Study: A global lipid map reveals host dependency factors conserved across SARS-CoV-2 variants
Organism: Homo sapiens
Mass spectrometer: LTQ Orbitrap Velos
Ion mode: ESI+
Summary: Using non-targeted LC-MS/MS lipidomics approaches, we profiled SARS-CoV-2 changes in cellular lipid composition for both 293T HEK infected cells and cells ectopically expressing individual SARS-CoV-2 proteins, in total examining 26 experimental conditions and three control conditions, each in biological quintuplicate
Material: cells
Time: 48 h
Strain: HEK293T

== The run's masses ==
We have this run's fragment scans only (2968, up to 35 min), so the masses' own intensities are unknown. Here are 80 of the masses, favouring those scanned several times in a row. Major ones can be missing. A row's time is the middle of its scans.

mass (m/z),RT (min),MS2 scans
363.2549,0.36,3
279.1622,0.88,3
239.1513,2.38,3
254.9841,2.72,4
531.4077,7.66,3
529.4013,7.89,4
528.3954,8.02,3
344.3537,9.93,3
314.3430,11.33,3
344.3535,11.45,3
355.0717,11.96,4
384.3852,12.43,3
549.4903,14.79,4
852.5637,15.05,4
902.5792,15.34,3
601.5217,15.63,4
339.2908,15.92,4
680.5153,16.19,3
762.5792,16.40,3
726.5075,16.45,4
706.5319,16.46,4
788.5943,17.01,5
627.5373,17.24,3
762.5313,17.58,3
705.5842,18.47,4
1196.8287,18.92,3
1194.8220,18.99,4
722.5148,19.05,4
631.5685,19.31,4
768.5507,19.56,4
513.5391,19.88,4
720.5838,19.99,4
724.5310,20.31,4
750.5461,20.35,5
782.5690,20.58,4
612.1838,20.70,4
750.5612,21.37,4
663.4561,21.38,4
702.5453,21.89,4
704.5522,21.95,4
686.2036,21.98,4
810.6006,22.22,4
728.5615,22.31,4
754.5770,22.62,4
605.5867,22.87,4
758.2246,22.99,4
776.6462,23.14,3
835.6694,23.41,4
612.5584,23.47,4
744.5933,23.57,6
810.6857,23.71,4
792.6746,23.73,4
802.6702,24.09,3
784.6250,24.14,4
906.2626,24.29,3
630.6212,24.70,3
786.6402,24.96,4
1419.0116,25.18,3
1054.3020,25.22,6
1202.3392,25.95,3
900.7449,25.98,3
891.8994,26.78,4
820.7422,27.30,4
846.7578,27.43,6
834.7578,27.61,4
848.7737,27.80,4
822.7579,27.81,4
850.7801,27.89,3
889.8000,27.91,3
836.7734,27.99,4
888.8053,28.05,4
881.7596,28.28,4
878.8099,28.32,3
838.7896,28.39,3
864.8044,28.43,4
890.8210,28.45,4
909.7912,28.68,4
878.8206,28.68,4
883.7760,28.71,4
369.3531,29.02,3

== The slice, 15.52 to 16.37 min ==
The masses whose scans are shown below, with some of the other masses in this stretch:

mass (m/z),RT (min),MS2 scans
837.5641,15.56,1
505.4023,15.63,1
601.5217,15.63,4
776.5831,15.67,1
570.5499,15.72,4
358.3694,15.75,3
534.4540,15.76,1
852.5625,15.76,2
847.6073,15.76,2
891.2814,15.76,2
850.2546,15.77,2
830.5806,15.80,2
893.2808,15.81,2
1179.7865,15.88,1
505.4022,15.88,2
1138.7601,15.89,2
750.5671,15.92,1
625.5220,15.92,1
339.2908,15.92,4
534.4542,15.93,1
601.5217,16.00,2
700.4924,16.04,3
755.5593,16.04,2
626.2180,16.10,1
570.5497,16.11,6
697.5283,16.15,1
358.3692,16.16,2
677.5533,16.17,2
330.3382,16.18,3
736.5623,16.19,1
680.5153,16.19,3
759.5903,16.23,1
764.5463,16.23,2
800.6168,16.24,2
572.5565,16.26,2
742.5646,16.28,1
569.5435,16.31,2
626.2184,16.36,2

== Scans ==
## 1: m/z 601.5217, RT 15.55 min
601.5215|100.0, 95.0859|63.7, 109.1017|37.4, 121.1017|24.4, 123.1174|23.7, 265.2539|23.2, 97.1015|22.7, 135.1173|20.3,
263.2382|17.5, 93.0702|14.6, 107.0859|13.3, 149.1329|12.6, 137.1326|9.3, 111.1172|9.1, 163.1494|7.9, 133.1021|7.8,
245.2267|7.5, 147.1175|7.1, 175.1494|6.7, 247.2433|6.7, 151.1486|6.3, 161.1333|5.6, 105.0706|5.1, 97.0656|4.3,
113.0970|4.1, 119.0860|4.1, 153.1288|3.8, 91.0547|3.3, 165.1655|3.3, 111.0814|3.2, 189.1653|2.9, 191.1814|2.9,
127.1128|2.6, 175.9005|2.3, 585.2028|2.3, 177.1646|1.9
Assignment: Ion C39H69O4+, likely [M+H-H2O]+ of C39H70O5; structure open.
Peaks: 91.0547 C7H7+; 93.0702 C7H9+; 95.0859 C7H11+; 97.0656 C6H9O+; 97.1015 C7H13+; 105.0706 C8H9+; 107.0859 C8H11+; 109.1017 C8H13+; 111.0814 C7H11O+; 111.1172 C8H15+; 113.0970 C7H13O+; 119.0860 C9H11+; 121.1017 C9H13+; 123.1174 C9H15+; 127.1128 C8H15O+; 133.1021 C10H13+; 135.1173 C10H15+; 137.1326 C10H17+; 147.1175 C11H15+; 149.1329 C11H17+; 151.1486 C11H19+; 153.1288 C10H17O+; 161.1333 C12H17+; 163.1494 C12H19+; 165.1655 C12H21+; 175.1494 C13H19+; 189.1653 C14H21+; 245.2267 C18H29+; 247.2433 C18H31+; 263.2382 C18H31O+; 265.2539 C18H33O+; 601.5215 C39H69O4+ precursor

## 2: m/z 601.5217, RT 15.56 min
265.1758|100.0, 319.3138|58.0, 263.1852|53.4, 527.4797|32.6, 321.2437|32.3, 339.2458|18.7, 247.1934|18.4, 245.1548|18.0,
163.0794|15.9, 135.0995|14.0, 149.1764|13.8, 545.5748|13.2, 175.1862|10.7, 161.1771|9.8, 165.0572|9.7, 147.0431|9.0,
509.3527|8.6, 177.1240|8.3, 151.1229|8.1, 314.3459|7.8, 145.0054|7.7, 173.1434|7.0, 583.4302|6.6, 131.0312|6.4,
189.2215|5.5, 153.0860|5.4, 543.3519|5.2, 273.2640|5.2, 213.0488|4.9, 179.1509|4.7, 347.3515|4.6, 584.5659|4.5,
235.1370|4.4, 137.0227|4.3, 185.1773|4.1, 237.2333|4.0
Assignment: Tentative composition C39H69O4+. This scan alone may not settle the call. Some main peaks are unassigned, so the spectrum may be mixed.

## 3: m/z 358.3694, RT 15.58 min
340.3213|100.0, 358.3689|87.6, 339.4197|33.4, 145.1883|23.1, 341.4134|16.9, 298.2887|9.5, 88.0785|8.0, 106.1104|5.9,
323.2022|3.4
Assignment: Tentative composition C22H48NO2+. This scan alone may not settle the call.

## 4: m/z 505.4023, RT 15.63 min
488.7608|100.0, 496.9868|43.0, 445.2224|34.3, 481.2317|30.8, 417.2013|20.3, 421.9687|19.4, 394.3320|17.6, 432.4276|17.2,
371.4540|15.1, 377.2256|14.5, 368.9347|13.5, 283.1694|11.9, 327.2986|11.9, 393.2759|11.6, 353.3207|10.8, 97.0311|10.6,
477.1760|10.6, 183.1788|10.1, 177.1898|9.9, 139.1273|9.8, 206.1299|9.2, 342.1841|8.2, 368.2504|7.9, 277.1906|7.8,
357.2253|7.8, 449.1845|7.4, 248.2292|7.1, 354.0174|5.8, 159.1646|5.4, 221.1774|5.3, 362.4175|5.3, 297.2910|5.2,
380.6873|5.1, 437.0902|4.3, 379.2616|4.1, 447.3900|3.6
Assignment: Tentative composition C30H53N2O4+. This scan alone may not settle the call. Some main peaks are unassigned, so the spectrum may be mixed.

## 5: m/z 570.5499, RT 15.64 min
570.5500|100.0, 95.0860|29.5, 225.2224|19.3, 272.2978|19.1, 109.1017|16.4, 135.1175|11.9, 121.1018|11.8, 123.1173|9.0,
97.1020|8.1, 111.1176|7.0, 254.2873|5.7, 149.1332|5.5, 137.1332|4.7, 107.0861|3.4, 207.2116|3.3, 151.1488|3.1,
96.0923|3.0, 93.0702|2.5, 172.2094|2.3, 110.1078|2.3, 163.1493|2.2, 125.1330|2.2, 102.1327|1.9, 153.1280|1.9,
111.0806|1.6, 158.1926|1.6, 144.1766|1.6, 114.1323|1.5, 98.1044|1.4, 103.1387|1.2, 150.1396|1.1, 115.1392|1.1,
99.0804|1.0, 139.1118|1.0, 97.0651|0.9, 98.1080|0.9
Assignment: Low-mass fragments fit 163.1493 C12H19+, 153.1280 C10H17O+, 151.1488 C11H19+, 149.1332 C11H17+, 137.1332 C10H17+, 135.1175 C10H15+, 125.1330 C9H17+, 123.1173 C9H15+, 121.1018 C9H13+, 111.1176 C8H15+, 111.0806 C7H11O+, 109.1017 C8H13+, 107.0861 C8H11+, 97.1020 C7H13+, 95.0860 C7H11+, 93.0702 C7H9+. No confident formula. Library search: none.

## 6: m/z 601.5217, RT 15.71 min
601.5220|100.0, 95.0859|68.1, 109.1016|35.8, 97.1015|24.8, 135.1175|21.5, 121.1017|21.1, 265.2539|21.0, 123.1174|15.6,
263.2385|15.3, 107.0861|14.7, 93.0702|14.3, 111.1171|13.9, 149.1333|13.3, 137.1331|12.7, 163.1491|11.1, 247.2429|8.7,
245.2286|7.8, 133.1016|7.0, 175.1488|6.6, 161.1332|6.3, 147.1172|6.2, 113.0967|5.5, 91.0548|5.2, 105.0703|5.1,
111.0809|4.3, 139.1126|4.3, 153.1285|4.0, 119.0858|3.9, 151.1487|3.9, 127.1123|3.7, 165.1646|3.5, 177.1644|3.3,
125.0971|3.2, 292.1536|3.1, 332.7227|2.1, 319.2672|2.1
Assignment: Ion C39H69O4+, likely [M+H-H2O]+ of C39H70O5; structure open.
Peaks: 91.0548 C7H7+; 93.0702 C7H9+; 95.0859 C7H11+; 97.1015 C7H13+; 105.0703 C8H9+; 107.0861 C8H11+; 109.1016 C8H13+; 111.0809 C7H11O+; 111.1171 C8H15+; 113.0967 C7H13O+; 119.0858 C9H11+; 121.1017 C9H13+; 123.1174 C9H15+; 125.0971 C8H13O+; 127.1123 C8H15O+; 133.1016 C10H13+; 135.1175 C10H15+; 137.1331 C10H17+; 139.1126 C9H15O+; 147.1172 C11H15+; 149.1333 C11H17+; 151.1487 C11H19+; 153.1285 C10H17O+; 161.1332 C12H17+; 163.1491 C12H19+; 165.1646 C12H21+; 175.1488 C13H19+; 177.1644 C13H21+; 247.2429 C18H31+; 263.2385 C18H31O+; 265.2539 C18H33O+; 601.5220 C39H69O4+ precursor

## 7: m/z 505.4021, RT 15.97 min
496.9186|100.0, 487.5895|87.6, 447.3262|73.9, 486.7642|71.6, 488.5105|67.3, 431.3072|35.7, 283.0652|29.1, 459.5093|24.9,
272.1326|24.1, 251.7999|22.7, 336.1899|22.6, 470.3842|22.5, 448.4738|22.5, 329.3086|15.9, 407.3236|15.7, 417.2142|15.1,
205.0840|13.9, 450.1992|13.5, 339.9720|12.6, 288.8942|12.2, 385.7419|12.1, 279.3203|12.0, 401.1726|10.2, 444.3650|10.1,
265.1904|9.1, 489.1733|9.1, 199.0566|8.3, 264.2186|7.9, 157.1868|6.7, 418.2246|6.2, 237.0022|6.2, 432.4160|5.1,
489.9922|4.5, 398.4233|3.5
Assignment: Tentative composition C30H53N2O4+. This scan alone may not settle the call. Some main peaks are unassigned, so the spectrum may be mixed.

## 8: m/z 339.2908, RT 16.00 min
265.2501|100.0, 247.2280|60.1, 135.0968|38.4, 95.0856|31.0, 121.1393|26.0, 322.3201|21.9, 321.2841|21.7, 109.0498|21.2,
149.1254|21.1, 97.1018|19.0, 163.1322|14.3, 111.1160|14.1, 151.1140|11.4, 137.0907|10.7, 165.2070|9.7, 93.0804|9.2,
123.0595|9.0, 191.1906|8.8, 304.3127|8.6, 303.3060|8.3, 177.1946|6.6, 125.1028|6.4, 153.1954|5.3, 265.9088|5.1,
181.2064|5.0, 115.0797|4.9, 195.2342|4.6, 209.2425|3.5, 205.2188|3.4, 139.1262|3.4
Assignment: Ion C21H39O3+, likely [M+H]+ of C21H38O3; structure open.

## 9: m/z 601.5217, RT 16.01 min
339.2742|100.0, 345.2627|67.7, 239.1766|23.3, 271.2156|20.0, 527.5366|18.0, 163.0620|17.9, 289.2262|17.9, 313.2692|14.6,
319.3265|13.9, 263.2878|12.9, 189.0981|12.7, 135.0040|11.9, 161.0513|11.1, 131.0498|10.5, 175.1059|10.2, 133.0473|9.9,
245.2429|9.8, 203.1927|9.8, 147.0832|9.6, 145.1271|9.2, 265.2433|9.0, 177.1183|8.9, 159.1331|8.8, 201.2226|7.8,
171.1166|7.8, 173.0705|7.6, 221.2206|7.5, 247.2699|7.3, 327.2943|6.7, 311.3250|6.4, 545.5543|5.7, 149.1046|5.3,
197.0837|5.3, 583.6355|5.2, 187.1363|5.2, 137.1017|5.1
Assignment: The ion is C39H69O4+. This scan alone may not settle the call. Some main peaks are unassigned, so the spectrum may be mixed.

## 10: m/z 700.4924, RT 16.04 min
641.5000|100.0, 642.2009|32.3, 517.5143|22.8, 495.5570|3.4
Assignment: Tentative composition C36H72NNaO8P+. This scan alone may not settle the call.

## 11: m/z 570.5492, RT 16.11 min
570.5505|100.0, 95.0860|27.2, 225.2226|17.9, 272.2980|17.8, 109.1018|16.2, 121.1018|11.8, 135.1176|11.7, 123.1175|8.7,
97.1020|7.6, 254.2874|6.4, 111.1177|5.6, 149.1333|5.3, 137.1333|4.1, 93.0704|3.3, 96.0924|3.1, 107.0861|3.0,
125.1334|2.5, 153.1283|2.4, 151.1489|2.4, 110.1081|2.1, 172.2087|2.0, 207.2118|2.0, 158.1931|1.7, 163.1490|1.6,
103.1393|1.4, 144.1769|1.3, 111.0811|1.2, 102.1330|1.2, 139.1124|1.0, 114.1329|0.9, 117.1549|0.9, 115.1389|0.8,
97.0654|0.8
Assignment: Low-mass fragments fit 163.1490 C12H19+, 153.1283 C10H17O+, 151.1489 C11H19+, 149.1333 C11H17+, 137.1333 C10H17+, 135.1176 C10H15+, 125.1334 C9H17+, 123.1175 C9H15+, 121.1018 C9H13+, 111.1177 C8H15+, 109.1018 C8H13+, 107.0861 C8H11+, 97.1020 C7H13+, 95.0860 C7H11+, 93.0704 C7H9+. No confident formula. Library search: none.

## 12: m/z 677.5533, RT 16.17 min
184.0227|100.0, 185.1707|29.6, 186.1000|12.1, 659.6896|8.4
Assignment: Tentative composition C45H73O4+. This scan alone may not settle the call. Some main peaks are unassigned, so the spectrum may be mixed.

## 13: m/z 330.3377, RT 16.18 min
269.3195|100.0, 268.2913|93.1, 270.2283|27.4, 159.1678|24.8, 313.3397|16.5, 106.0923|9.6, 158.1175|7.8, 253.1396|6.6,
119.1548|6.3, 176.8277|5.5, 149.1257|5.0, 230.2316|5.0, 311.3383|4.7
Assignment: Tentative composition C20H44NO2+. Some main peaks are unassigned, so the spectrum may be mixed.

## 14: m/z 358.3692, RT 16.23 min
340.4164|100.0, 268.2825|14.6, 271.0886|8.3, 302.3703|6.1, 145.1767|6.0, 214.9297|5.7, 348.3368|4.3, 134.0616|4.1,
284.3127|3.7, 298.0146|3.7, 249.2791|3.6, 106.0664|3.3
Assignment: Tentative composition C22H48NO2+.

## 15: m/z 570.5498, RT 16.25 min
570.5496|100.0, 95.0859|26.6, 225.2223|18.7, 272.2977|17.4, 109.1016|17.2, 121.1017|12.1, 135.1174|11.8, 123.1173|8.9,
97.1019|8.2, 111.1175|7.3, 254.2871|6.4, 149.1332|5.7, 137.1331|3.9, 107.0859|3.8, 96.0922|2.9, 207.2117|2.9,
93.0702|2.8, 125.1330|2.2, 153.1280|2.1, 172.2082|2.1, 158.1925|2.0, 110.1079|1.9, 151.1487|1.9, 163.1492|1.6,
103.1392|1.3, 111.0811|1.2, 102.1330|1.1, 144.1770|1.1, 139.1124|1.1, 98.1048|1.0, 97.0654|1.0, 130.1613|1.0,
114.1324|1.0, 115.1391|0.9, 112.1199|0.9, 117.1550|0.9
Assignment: Low-mass fragments fit 163.1492 C12H19+, 153.1280 C10H17O+, 151.1487 C11H19+, 149.1332 C11H17+, 137.1331 C10H17+, 135.1174 C10H15+, 125.1330 C9H17+, 123.1173 C9H15+, 121.1017 C9H13+, 111.1175 C8H15+, 109.1016 C8H13+, 107.0859 C8H11+, 97.1019 C7H13+, 95.0859 C7H11+, 93.0702 C7H9+. No confident formula. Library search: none.

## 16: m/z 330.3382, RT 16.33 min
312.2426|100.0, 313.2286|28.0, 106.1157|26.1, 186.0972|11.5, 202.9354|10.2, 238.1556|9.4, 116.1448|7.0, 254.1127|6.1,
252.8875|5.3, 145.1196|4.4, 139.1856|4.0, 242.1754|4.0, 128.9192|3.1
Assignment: Tentative composition C20H44NO2+. Some main peaks are unassigned, so the spectrum may be mixed.

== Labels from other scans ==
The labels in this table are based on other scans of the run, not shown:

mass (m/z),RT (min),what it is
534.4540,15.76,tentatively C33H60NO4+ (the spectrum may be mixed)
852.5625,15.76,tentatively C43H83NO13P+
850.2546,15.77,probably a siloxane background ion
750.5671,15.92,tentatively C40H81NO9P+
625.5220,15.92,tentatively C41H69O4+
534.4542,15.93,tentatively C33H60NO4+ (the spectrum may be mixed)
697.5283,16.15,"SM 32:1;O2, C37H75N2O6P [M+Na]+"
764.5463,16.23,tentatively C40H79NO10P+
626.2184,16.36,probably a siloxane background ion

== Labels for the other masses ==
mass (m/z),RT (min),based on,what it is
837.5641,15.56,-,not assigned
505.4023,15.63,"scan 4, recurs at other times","tentatively C30H53N2O4+ (the spectrum may be mixed) (perhaps background, or a peak's tail)"
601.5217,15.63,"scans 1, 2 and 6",probably C39H70O5 [M+H-H2O]+
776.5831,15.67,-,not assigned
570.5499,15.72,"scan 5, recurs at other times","not assigned (perhaps background, or a peak's tail)"
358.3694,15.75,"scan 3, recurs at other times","tentatively C22H48NO2+ (perhaps background, or a peak's tail)"
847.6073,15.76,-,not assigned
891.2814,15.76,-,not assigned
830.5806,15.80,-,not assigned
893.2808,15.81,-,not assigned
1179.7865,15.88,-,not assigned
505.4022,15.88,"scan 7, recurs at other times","tentatively C30H53N2O4+ (the spectrum may be mixed) (perhaps background, or a peak's tail)"
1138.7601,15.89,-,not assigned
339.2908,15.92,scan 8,probably C21H38O3 [M+H]+
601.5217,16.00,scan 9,probably C39H69O4+ (the spectrum may be mixed)
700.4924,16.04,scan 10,tentatively C36H72NNaO8P+
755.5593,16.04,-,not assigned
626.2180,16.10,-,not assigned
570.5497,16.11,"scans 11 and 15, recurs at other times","not assigned (perhaps background, or a peak's tail)"
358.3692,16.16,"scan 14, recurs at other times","tentatively C22H48NO2+ (perhaps background, or a peak's tail)"
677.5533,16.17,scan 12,tentatively C45H73O4+ (the spectrum may be mixed)
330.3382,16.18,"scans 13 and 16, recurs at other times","tentatively C20H44NO2+ (the spectrum may be mixed) (perhaps background, or a peak's tail)"
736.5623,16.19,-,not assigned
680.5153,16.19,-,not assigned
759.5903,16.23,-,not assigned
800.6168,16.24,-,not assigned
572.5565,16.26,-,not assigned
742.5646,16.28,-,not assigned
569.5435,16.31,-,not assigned